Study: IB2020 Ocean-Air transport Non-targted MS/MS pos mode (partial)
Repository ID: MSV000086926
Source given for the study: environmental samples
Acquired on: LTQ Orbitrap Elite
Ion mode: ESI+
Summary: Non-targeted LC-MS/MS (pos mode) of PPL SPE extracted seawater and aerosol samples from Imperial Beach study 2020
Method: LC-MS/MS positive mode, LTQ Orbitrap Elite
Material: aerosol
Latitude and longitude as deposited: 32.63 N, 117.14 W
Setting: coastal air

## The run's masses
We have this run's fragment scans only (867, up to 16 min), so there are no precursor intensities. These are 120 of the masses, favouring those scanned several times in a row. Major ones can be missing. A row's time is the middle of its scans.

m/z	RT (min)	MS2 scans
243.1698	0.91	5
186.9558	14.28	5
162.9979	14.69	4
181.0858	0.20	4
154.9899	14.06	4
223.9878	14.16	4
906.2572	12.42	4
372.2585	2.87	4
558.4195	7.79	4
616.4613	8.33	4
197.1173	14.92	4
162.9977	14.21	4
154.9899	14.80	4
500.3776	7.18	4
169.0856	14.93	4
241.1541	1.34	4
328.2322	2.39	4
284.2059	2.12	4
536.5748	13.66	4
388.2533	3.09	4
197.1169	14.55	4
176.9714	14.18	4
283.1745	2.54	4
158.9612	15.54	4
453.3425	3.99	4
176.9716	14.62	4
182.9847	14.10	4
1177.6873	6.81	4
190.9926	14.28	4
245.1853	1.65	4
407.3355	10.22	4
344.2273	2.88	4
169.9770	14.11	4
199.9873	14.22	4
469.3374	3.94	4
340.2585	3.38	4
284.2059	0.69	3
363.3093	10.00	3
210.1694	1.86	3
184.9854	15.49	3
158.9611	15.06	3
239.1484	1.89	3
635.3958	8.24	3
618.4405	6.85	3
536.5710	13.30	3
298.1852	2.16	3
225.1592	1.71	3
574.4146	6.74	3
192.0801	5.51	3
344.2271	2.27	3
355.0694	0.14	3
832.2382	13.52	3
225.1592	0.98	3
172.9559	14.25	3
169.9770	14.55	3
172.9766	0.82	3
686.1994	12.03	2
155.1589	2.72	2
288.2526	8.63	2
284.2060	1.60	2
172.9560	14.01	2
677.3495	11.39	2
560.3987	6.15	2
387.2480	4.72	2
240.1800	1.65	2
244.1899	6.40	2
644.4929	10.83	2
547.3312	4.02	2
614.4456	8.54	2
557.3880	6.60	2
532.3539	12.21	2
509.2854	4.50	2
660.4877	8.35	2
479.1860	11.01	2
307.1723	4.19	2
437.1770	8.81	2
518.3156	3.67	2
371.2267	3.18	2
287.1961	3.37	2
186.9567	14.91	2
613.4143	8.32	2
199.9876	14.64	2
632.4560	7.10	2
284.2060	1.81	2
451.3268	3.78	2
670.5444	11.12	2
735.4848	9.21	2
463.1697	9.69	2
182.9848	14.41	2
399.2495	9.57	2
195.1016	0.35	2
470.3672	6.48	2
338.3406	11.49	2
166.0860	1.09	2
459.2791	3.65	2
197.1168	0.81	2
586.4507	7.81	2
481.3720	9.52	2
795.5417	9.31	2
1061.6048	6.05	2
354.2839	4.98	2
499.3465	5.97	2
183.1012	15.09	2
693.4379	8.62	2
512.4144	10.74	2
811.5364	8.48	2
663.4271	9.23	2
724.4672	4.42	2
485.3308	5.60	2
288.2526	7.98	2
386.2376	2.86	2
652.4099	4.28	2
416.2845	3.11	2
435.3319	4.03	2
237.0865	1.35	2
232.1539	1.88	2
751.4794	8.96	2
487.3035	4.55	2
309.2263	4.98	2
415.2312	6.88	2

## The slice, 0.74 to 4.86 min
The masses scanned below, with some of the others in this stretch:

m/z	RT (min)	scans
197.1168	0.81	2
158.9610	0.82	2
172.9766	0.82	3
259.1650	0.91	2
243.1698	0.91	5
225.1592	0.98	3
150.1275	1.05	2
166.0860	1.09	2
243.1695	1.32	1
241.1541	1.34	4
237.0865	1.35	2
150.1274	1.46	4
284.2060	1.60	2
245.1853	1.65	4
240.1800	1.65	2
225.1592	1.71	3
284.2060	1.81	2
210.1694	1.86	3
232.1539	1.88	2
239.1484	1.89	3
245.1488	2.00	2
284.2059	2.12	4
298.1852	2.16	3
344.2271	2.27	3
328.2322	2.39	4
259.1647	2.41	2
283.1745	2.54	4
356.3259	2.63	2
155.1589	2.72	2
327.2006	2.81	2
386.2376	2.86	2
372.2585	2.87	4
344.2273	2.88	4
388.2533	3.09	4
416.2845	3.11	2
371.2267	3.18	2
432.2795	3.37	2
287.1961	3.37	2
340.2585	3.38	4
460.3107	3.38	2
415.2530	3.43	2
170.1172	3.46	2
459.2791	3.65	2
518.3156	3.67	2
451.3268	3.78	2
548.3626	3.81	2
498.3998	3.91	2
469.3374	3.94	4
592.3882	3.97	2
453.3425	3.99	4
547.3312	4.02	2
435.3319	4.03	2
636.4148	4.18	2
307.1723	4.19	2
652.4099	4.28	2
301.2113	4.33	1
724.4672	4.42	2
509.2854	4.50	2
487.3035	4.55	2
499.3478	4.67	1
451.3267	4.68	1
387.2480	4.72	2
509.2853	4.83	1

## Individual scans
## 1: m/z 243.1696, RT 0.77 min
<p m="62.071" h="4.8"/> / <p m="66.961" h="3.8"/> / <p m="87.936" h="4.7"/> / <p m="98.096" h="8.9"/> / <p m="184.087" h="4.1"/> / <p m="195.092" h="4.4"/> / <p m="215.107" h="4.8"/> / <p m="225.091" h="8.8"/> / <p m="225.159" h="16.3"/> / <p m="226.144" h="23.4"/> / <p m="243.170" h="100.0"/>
Ion formula C12H23N2O3+; adduct and structure open. (p = 0.91).
Peaks:
  98.096: C6H12N+
  225.159: C12H21N2O2+ (H2O lost)
  226.144: C12H20NO3+ (NH3 lost)
  243.170: C12H23N2O3+ (precursor)
Chance of each structure for C12H22N2O3 [M+H]+:
  CC(CN)CC(=O)N1CCCCC1(C)C(=O)O: 0.06
  CCC1(C(=O)O)CCCN1C(=O)C(C)CCN: 0.04
  none of these: 0.90

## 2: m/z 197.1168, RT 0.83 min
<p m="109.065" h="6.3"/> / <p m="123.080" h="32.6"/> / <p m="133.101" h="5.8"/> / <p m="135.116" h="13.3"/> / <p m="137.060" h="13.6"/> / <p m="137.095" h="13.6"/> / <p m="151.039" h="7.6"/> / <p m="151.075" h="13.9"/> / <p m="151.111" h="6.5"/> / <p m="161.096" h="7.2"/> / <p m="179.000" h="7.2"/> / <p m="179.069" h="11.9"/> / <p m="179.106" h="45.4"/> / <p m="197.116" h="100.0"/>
Likely formula C11H16O3 ([M+H]+, ion C11H17O3+). (p = 0.92).
Peaks:
  109.065: C7H9O+ (C4H8O2 lost)
  123.080: C8H11O+ (C3H6O2 lost)
  133.101: C10H13+ (CH2O2 + H2O lost)
  135.116: C10H15+ (CH2O3 lost)
  137.060: C8H9O2+ (C3H8O lost)
  137.095: C9H13O+ (C2H4O2 lost)
  151.075: C9H11O2+ (C2H6O lost)
  151.111: C10H15O+ (CH2O2 lost)
  161.096: C11H13O+ (2 H2O lost)
  179.106: C11H15O2+ (H2O lost)
  197.116: C11H17O3+ (precursor)
Chance of each structure for C11H16O3 [M+H]+:
  Loliolide, CC1(C)CC(O)CC2(C)OC(=O)C=C12: 0.14
  none of these: 0.86

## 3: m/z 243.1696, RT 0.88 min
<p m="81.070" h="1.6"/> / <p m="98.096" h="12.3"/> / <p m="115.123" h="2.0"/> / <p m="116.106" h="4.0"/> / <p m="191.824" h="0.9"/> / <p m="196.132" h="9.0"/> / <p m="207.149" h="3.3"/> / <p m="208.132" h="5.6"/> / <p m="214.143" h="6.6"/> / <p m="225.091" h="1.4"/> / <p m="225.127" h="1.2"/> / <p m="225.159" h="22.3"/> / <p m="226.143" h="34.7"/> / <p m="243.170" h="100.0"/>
Ion formula C12H23N2O3+; adduct and structure open. (p = 0.99).
Peaks:
  81.070: C6H9+
  98.096: C6H12N+
  115.123: C6H15N2+
  116.106: C6H14NO+
  196.132: C11H18NO2+ (CH5NO lost)
  207.149: C12H19N2O+ (2 H2O lost)
  208.132: C12H18NO2+ (H2O + NH3 lost)
  214.143: C11H20NO3+ (CH3N lost)
  225.159: C12H21N2O2+ (H2O lost)
  226.143: C12H20NO3+ (NH3 lost)
  243.170: C12H23N2O3+ (precursor)

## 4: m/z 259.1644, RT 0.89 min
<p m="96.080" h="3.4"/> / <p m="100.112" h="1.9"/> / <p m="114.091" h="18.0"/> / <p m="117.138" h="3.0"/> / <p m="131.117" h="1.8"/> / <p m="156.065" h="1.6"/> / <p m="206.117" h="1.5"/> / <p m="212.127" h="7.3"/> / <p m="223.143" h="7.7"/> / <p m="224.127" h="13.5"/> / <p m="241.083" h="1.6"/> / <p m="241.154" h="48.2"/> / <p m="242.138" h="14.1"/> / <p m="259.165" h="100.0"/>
Likely formula C12H22N2O4 ([M+H]+, ion C12H23N2O4+). (p = 0.78).
Peaks:
  96.080: C6H10N+
  114.091: C6H12NO+
  117.138: C6H17N2+
  212.127: C11H18NO3+ (CH5NO lost)
  223.143: C12H19N2O2+ (2 H2O lost)
  224.127: C12H18NO3+ (H2O + NH3 lost)
  241.154: C12H21N2O3+ (H2O lost)
  242.138: C12H20NO4+ (NH3 lost)
  259.165: C12H23N2O4+ (precursor)

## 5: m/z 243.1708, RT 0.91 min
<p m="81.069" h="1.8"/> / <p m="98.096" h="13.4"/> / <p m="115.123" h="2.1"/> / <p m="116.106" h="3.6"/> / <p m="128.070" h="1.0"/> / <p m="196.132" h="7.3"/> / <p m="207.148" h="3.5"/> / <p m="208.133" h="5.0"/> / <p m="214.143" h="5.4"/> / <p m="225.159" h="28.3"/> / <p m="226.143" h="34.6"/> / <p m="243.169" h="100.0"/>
Ion formula C12H23N2O3+; adduct and structure open. (p = 0.99).
Peaks:
  81.069: C6H9+
  98.096: C6H12N+
  115.123: C6H15N2+
  116.106: C6H14NO+
  196.132: C11H18NO2+ (CH5NO lost)
  207.148: C12H19N2O+ (2 H2O lost)
  208.133: C12H18NO2+ (H2O + NH3 lost)
  214.143: C11H20NO3+ (CH3N lost)
  225.159: C12H21N2O2+ (H2O lost)
  226.143: C12H20NO3+ (NH3 lost)
  243.169: C12H23N2O3+ (precursor)

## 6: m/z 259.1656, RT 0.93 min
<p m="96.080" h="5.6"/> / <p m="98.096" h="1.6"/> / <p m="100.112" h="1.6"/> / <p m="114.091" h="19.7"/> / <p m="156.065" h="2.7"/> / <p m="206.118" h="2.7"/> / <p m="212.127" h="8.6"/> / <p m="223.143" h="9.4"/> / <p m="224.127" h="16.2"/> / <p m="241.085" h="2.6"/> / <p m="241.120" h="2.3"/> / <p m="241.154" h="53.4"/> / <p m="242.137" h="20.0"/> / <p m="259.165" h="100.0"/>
Likely formula C12H22N2O4 ([M+H]+, ion C12H23N2O4+). (p = 0.78).
Peaks:
  96.080: C6H10N+
  114.091: C6H12NO+
  156.065: C7H10NO3+
  206.118: C12H16NO2+ (2 H2O + NH3 lost)
  212.127: C11H18NO3+ (CH5NO lost)
  223.143: C12H19N2O2+ (2 H2O lost)
  224.127: C12H18NO3+ (H2O + NH3 lost)
  241.154: C12H21N2O3+ (H2O lost)
  242.137: C12H20NO4+ (NH3 lost)
  259.165: C12H23N2O4+ (precursor)

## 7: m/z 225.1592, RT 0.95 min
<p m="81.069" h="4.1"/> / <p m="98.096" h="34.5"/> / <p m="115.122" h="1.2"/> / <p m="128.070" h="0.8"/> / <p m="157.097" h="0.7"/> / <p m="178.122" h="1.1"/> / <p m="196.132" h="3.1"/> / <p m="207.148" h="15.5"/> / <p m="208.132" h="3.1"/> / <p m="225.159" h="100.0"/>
Ion formula C12H21N2O2+; adduct and structure open. (p = 1.00).
Peaks:
  81.069: C6H9+
  98.096: C6H12N+
  196.132: C11H18NO2+ (CH3N lost)
  207.148: C12H19N2O+ (H2O lost)
  208.132: C12H18NO2+ (NH3 lost)
  225.159: C12H21N2O2+ (precursor)

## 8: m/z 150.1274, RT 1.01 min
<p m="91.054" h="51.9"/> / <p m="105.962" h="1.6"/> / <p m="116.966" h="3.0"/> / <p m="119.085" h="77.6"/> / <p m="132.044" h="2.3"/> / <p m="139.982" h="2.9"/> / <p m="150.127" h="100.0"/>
Ion formula C10H16N+; adduct and structure open. (p = 1.00).
Peaks:
  91.054: C7H7+ (C3H9N lost)
  119.085: C9H11+ (CH5N lost)
  150.127: C10H16N+ (precursor)

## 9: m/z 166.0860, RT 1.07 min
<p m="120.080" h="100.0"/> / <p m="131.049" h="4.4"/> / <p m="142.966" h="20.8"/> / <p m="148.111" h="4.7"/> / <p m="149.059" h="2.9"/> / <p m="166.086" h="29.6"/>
Ion formula C9H12NO2+; adduct and structure open. (p = 1.00).
Peaks:
  120.080: C8H10N+ (CH2O2 lost)
  131.049: C9H7O+ (H2O + NH3 lost)
  166.086: C9H12NO2+ (precursor)

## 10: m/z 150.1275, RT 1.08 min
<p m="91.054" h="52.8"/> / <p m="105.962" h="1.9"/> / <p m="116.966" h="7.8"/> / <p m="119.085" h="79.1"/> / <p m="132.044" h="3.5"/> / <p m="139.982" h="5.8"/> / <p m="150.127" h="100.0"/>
Ion formula C10H16N+; adduct and structure open. (p = 1.00).
Peaks:
  91.054: C7H7+ (C3H9N lost)
  119.085: C9H11+ (CH5N lost)
  150.127: C10H16N+ (precursor)

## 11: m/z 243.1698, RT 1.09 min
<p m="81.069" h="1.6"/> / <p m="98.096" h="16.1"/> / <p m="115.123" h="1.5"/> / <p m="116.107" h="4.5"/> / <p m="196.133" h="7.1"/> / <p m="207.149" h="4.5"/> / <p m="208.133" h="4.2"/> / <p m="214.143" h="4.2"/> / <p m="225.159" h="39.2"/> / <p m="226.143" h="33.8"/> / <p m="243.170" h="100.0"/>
Ion formula C12H23N2O3+; adduct and structure open. (p = 0.99).
Peaks:
  81.069: C6H9+
  98.096: C6H12N+
  116.107: C6H14NO+
  196.133: C11H18NO2+ (CH5NO lost)
  207.149: C12H19N2O+ (2 H2O lost)
  208.133: C12H18NO2+ (H2O + NH3 lost)
  214.143: C11H20NO3+ (CH3N lost)
  225.159: C12H21N2O2+ (H2O lost)
  226.143: C12H20NO3+ (NH3 lost)
  243.170: C12H23N2O3+ (precursor)

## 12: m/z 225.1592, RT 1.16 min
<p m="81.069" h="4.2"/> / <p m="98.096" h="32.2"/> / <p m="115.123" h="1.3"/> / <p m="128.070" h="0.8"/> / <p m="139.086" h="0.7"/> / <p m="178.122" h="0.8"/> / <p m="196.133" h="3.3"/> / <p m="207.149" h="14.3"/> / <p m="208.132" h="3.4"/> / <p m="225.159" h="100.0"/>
Ion formula C12H21N2O2+; adduct and structure open. (p = 1.00).
Peaks:
  81.069: C6H9+
  98.096: C6H12N+
  196.133: C11H18NO2+ (CH3N lost)
  207.149: C12H19N2O+ (H2O lost)
  208.132: C12H18NO2+ (NH3 lost)
  225.159: C12H21N2O2+ (precursor)

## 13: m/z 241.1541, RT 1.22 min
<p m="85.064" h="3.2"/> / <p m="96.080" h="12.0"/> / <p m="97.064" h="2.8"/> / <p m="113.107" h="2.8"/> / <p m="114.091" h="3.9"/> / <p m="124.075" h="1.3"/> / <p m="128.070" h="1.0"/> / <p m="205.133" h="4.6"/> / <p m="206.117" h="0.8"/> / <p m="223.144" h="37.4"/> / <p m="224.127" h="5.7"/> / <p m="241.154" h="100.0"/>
Ion formula C12H21N2O3+; adduct and structure open. (p = 1.00).
Peaks:
  85.064: C5H9O+
  96.080: C6H10N+
  97.064: C6H9O+
  113.107: C6H13N2+
  114.091: C6H12NO+
  205.133: C12H17N2O+ (2 H2O lost)
  223.144: C12H19N2O2+ (H2O lost)
  224.127: C12H18NO3+ (NH3 lost)
  241.154: C12H21N2O3+ (precursor)

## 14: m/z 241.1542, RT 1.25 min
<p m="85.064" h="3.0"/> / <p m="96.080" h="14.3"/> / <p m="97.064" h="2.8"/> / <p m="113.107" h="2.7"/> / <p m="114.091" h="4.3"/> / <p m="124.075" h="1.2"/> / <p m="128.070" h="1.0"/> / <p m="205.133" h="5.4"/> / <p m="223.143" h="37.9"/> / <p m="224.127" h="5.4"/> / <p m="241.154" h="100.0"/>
Ion formula C12H21N2O3+; adduct and structure open. (p = 1.00).
Peaks:
  85.064: C5H9O+
  96.080: C6H10N+
  97.064: C6H9O+
  113.107: C6H13N2+
  114.091: C6H12NO+
  205.133: C12H17N2O+ (2 H2O lost)
  223.143: C12H19N2O2+ (H2O lost)
  224.127: C12H18NO3+ (NH3 lost)
  241.154: C12H21N2O3+ (precursor)

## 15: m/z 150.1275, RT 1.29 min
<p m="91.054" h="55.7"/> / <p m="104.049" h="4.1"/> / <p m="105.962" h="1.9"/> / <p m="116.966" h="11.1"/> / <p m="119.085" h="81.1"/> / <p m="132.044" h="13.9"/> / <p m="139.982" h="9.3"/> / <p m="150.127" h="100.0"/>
Ion formula C10H16N+; adduct and structure open. (p = 1.00). Likely class: Benzene and substituted derivatives.
Peaks:
  91.054: C7H7+ (C3H9N lost)
  119.085: C9H11+ (CH5N lost)
  150.127: C10H16N+ (precursor)

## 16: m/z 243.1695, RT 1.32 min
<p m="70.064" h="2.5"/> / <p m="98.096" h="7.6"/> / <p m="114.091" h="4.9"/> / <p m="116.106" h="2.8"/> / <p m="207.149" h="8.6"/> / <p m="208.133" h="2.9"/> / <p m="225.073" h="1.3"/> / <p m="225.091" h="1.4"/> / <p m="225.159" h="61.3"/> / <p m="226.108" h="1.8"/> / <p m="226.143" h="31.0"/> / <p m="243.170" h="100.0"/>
Likely formula C12H22N2O3 ([M+H]+, ion C12H23N2O3+). (p = 0.85).
Peaks:
  70.064: C4H8N+
  98.096: C6H12N+
  114.091: C6H12NO+
  116.106: C6H14NO+
  207.149: C12H19N2O+ (2 H2O lost)
  208.133: C12H18NO2+ (H2O + NH3 lost)
  225.159: C12H21N2O2+ (H2O lost)
  226.143: C12H20NO3+ (NH3 lost)
  243.170: C12H23N2O3+ (precursor)
Chance of each structure for C12H22N2O3 [M+H]+:
  NCCCCCCNC(=O)CC=CCC(=O)O (in silico): 0.14
  none of these: 0.86

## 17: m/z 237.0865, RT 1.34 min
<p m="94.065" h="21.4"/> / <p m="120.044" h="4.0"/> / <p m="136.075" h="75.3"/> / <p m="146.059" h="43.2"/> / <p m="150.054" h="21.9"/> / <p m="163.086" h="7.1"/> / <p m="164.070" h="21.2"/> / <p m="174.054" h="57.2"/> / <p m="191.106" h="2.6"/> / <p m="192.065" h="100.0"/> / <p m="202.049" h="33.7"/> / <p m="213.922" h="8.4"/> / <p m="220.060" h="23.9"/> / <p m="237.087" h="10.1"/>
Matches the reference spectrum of Formylkynurenine. Formula C11H12N2O4, ion [M+H]+, structure N(C=O)c1ccccc1C(=O)CC(N)C(=O)O.
Peaks:
  94.065: C6H8N+
  120.044: C7H6NO+
  136.075: C8H10NO+
  146.059: C9H8NO+ (C2H5NO3 lost)
  150.054: C8H8NO2+ (C3H5NO2 lost)
  163.086: C9H11N2O+ (C2H2O3 lost)
  164.070: C9H10NO2+ (C2H3NO2 lost)
  174.054: C10H8NO2+ (CH5NO2 lost)
  192.065: C10H10NO3+ (CH3NO lost)
  202.049: C11H8NO3+ (H2O + NH3 lost)
  220.060: C11H10NO4+ (NH3 lost)
  237.087: C11H13N2O4+ (precursor)

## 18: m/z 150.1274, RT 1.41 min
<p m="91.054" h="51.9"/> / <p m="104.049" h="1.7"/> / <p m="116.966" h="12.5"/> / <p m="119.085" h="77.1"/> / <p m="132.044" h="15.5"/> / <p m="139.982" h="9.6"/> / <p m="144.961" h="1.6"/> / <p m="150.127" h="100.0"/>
Ion formula C10H16N+; adduct and structure open. (p = 1.00). Likely class: Benzene and substituted derivatives.
Peaks:
  91.054: C7H7+ (C3H9N lost)
  119.085: C9H11+ (CH5N lost)
  150.127: C10H16N+ (precursor)

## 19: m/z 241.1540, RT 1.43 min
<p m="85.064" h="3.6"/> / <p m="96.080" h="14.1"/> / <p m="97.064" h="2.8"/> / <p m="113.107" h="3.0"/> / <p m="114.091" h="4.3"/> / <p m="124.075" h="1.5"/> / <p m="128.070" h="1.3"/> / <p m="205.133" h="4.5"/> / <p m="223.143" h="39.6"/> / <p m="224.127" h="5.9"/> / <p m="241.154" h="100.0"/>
Ion formula C12H21N2O3+; adduct and structure open. (p = 1.00).
Peaks:
  85.064: C5H9O+
  96.080: C6H10N+
  97.064: C6H9O+
  113.107: C6H13N2+
  114.091: C6H12NO+
  205.133: C12H17N2O+ (2 H2O lost)
  223.143: C12H19N2O2+ (H2O lost)
  224.127: C12H18NO3+ (NH3 lost)
  241.154: C12H21N2O3+ (precursor)

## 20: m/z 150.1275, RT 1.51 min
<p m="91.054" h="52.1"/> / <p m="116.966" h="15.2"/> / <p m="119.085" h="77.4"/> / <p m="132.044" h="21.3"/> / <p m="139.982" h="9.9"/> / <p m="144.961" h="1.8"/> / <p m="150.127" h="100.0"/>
Ion formula C10H16N+; adduct and structure open. (p = 1.00). Likely class: Benzene and substituted derivatives.
Peaks:
  91.054: C7H7+ (C3H9N lost)
  119.085: C9H11+ (CH5N lost)
  150.127: C10H16N+ (precursor)

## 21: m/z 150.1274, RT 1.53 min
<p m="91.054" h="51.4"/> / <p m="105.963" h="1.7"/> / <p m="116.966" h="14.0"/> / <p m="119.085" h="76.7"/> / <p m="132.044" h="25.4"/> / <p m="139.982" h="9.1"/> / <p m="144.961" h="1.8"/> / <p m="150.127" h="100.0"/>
Ion formula C10H16N+; adduct and structure open. (p = 1.00). Likely class: Benzene and substituted derivatives.
Peaks:
  91.054: C7H7+ (C3H9N lost)
  119.085: C9H11+ (CH5N lost)
  150.127: C10H16N+ (precursor)

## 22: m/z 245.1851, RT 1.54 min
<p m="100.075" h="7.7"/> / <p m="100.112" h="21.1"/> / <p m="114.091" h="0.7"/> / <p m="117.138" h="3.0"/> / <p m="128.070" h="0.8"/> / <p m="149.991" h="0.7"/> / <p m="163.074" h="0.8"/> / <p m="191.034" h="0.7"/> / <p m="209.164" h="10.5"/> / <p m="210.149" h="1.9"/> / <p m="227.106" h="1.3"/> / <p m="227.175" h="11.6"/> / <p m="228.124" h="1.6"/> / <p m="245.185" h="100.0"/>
Likely formula C12H24N2O3 ([M+H]+, ion C12H25N2O3+). (p = 0.95).
Peaks:
  100.075: C5H10NO+
  100.112: C6H14N+
  117.138: C6H17N2+
  209.164: C12H21N2O+ (2 H2O lost)
  210.149: C12H20NO2+ (H2O + NH3 lost)
  227.175: C12H23N2O2+ (H2O lost)
  245.185: C12H25N2O3+ (precursor)
Chance of each structure for C12H24N2O3 [M+H]+:
  6-(6-aminohexylamino)-6-oxohexanoic acid, NCCCCCCNC(=O)CCCCC(=O)O (in silico): 0.22
  none of these: 0.78

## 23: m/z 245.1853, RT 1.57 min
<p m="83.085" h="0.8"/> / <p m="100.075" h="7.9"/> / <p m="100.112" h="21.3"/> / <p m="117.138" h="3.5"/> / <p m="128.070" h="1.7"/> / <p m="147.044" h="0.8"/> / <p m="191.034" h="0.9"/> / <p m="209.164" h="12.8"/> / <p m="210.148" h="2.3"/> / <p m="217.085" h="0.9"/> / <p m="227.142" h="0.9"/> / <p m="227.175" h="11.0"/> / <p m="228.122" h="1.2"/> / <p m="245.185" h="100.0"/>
Likely formula C12H24N2O3 ([M+H]+, ion C12H25N2O3+). (p = 0.95).
Peaks:
  100.075: C5H10NO+
  100.112: C6H14N+
  117.138: C6H17N2+
  128.070: C6H10NO2+
  209.164: C12H21N2O+ (2 H2O lost)
  210.148: C12H20NO2+ (H2O + NH3 lost)
  227.175: C12H23N2O2+ (H2O lost)
  245.185: C12H25N2O3+ (precursor)
Chance of each structure for C12H24N2O3 [M+H]+:
  6-(6-aminohexylamino)-6-oxohexanoic acid, NCCCCCCNC(=O)CCCCC(=O)O (in silico): 0.22
  none of these: 0.78

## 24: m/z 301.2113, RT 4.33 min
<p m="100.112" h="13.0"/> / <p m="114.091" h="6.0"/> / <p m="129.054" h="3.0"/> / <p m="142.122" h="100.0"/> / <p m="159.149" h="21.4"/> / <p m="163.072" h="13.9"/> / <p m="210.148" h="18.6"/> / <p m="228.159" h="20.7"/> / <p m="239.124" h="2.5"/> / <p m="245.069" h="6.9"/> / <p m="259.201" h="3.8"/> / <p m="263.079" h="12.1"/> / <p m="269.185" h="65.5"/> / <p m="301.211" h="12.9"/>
Likely formula C15H28N2O4 ([M+H]+, ion C15H29N2O4+). (p = 0.97).
Peaks:
  100.112: C6H14N+
  114.091: C6H12NO+
  142.122: C8H16NO+
  159.149: C8H19N2O+
  210.148: C12H20NO2+ (C3H9NO2 lost)
  228.159: C12H22NO3+ (C3H7NO lost)
  269.185: C14H25N2O3+ (CH4O lost)
  301.211: C15H29N2O4+ (precursor)
Chance of each structure for C15H28N2O4 [M+H]+:
  CC(=O)NCCCCCCNC(=O)CCCCCC(=O)O (in silico): 0.06
  COC(=O)CCCCC(=O)NCCCCCCNC(C)=O (in silico): 0.06
  none of these: 0.88

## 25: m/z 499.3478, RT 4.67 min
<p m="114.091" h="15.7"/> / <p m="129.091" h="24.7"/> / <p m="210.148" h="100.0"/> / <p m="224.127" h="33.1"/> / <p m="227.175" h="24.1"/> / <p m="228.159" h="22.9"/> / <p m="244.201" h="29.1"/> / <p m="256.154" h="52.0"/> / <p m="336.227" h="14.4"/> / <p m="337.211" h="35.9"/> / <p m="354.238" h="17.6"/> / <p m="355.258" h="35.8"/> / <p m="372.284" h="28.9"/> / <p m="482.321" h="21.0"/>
Likely formula C25H46N4O6 ([M+H]+, ion C25H47N4O6+). (p = 0.98).
Peaks:
  114.091: C6H12NO+
  129.091: C7H13O2+
  210.148: C12H20NO2+
  224.127: C12H18NO3+
  227.175: C12H23N2O2+
  228.159: C12H22NO3+
  244.201: C12H26N3O2+
  256.154: C13H22NO4+
  336.227: C18H30N3O3+
  337.211: C18H29N2O4+
  354.238: C18H32N3O4+
  355.258: C19H35N2O4+
  372.284: C19H38N3O4+
  482.321: C25H44N3O6+ (NH3 lost)

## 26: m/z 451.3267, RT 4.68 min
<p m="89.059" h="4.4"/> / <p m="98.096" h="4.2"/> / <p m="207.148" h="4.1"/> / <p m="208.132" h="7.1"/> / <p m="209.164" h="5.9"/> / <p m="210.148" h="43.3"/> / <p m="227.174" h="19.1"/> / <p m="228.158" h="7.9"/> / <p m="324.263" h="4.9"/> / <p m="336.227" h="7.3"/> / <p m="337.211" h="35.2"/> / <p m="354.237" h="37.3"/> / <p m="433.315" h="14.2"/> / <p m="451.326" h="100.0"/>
Likely formula C24H42N4O4 ([M+H]+, ion C24H43N4O4+). (p = 0.84).
Peaks:
  98.096: C6H12N+
  207.148: C12H19N2O+
  208.132: C12H18NO2+
  209.164: C12H21N2O+
  210.148: C12H20NO2+
  227.174: C12H23N2O2+
  228.158: C12H22NO3+
  324.263: C18H34N3O2+
  336.227: C18H30N3O3+
  337.211: C18H29N2O4+
  354.237: C18H32N3O4+ (C6H11N lost)
  433.315: C24H41N4O3+ (H2O lost)
  451.326: C24H43N4O4+ (precursor)
Chance of each structure for C24H42N4O4 [M+H]+:
  O=C1CCCCC(=O)NCCCCCCNC(=O)CCCCC(=O)NCCCCC=CN1 (in silico): 0.15
  none of these: 0.85

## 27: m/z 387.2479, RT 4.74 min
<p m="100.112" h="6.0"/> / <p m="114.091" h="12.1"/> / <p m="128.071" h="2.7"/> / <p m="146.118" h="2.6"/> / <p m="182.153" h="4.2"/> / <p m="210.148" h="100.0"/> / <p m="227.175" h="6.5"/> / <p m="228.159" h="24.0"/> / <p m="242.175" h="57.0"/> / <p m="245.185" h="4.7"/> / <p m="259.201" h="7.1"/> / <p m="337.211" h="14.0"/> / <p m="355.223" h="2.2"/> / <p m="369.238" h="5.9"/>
Likely formula C19H34N2O6 ([M+H]+, ion C19H35N2O6+). (p = 0.98).
Peaks:
  100.112: C6H14N+
  114.091: C6H12NO+
  182.153: C11H20NO+
  210.148: C12H20NO2+
  227.175: C12H23N2O2+
  228.159: C12H22NO3+
  242.175: C13H24NO3+
  245.185: C12H25N2O3+
  259.201: C13H27N2O3+
  337.211: C18H29N2O4+
  369.238: C19H33N2O5+ (H2O lost)

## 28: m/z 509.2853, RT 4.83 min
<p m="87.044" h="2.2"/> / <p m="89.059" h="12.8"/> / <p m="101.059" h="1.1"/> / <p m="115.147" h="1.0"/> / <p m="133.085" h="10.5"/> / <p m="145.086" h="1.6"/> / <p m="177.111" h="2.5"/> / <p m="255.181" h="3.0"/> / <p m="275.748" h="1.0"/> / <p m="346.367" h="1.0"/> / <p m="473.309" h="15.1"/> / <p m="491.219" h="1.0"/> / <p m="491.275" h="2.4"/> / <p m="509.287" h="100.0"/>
Precursor loses H2O to 491.275, HCl to 473.309. Fragments with one fitting formula: 145.086 C7H13O3+, 133.085 C6H13O3+, 89.059 C4H9O2+, 87.044 C4H7O2+. Formula: undetermined. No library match.

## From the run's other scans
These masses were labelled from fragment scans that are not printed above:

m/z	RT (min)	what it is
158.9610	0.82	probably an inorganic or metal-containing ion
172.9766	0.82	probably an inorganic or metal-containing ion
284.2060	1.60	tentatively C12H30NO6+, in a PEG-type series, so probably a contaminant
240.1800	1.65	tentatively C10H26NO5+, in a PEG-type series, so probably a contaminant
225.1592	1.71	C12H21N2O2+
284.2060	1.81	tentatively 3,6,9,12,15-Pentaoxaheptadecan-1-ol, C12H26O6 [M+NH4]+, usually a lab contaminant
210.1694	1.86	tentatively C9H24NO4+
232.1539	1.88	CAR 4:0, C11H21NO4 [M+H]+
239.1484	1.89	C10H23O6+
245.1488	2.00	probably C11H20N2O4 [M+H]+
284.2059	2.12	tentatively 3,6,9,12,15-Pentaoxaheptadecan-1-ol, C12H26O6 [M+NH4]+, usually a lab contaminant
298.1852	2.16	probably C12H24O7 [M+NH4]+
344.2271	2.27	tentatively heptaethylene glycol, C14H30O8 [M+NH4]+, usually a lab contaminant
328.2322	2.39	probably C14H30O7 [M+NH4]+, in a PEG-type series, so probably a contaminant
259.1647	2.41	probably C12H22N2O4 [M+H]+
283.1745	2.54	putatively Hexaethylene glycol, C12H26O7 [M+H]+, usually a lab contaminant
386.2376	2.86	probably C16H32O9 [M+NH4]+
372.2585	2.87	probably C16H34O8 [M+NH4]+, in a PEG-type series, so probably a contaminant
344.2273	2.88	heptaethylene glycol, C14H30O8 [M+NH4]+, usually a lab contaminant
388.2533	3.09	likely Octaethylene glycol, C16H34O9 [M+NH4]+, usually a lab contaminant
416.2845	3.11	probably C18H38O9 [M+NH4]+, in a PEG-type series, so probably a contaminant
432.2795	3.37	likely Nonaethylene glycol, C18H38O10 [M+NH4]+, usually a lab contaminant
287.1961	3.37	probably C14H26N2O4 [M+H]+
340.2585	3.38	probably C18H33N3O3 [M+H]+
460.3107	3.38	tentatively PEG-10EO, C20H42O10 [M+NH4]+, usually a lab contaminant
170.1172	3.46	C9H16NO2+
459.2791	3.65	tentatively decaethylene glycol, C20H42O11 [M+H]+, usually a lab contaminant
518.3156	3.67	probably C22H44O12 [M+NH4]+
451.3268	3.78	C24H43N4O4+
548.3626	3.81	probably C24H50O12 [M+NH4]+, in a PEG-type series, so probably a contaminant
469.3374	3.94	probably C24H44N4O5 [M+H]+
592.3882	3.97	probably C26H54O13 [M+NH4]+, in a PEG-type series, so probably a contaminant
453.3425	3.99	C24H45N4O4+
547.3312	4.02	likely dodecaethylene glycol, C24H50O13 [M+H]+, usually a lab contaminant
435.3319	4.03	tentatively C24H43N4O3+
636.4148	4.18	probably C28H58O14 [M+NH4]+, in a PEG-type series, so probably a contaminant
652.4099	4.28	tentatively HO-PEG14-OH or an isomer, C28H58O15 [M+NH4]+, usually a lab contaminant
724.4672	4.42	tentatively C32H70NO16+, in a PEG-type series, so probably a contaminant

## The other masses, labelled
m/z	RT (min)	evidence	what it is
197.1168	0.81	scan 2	probably C11H16O3 [M+H]+
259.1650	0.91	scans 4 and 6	probably C12H22N2O4 [M+H]+
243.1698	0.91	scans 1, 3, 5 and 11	C12H23N2O3+
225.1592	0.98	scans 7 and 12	C12H21N2O2+
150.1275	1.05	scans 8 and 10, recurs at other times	C10H16N+ (perhaps background, or a peak's tail)
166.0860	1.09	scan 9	C9H12NO2+
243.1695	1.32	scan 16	probably C12H22N2O3 [M+H]+
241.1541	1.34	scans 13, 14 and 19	C12H21N2O3+
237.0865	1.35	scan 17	putatively Formylkynurenine, C11H12N2O4 [M+H]+
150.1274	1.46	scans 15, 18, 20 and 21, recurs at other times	C10H16N+ (perhaps background, or a peak's tail)
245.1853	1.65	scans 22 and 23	probably C12H24N2O3 [M+H]+
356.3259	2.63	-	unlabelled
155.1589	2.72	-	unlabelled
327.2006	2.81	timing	probably [M+H]+ of the molecule that gives 344.2273 (heptaethylene glycol), usually a lab contaminant
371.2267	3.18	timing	probably [M+H]+ of the molecule that gives 388.2533 (likely Octaethylene glycol), usually a lab contaminant
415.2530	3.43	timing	probably [M+H]+ of the molecule that gives 432.2795 (likely Nonaethylene glycol), usually a lab contaminant
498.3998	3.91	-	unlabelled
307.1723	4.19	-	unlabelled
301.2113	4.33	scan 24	probably C15H28N2O4 [M+H]+
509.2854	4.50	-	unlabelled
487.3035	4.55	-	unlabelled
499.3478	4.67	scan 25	probably C25H46N4O6 [M+H]+
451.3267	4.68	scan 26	probably C24H42N4O4 [M+H]+
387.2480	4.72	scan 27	probably C19H34N2O6 [M+H]+
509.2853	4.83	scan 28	unlabelled

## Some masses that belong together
- At 2.88 min, 2 masses probably come from one molecule, heptaethylene glycol (C14H30O8), usually a lab contaminant: 344.2273 [M+NH4]+ and 327.2006 [M+H]+.
- At 3.09 min, 2 masses probably come from one molecule, likely Octaethylene glycol (C16H34O9), usually a lab contaminant: 388.2533 [M+NH4]+ and 371.2267 [M+H]+.
- At 3.37 min, 2 masses probably come from one molecule, likely Nonaethylene glycol (C18H38O10), usually a lab contaminant: 432.2795 [M+NH4]+ and 415.2530 [M+H]+.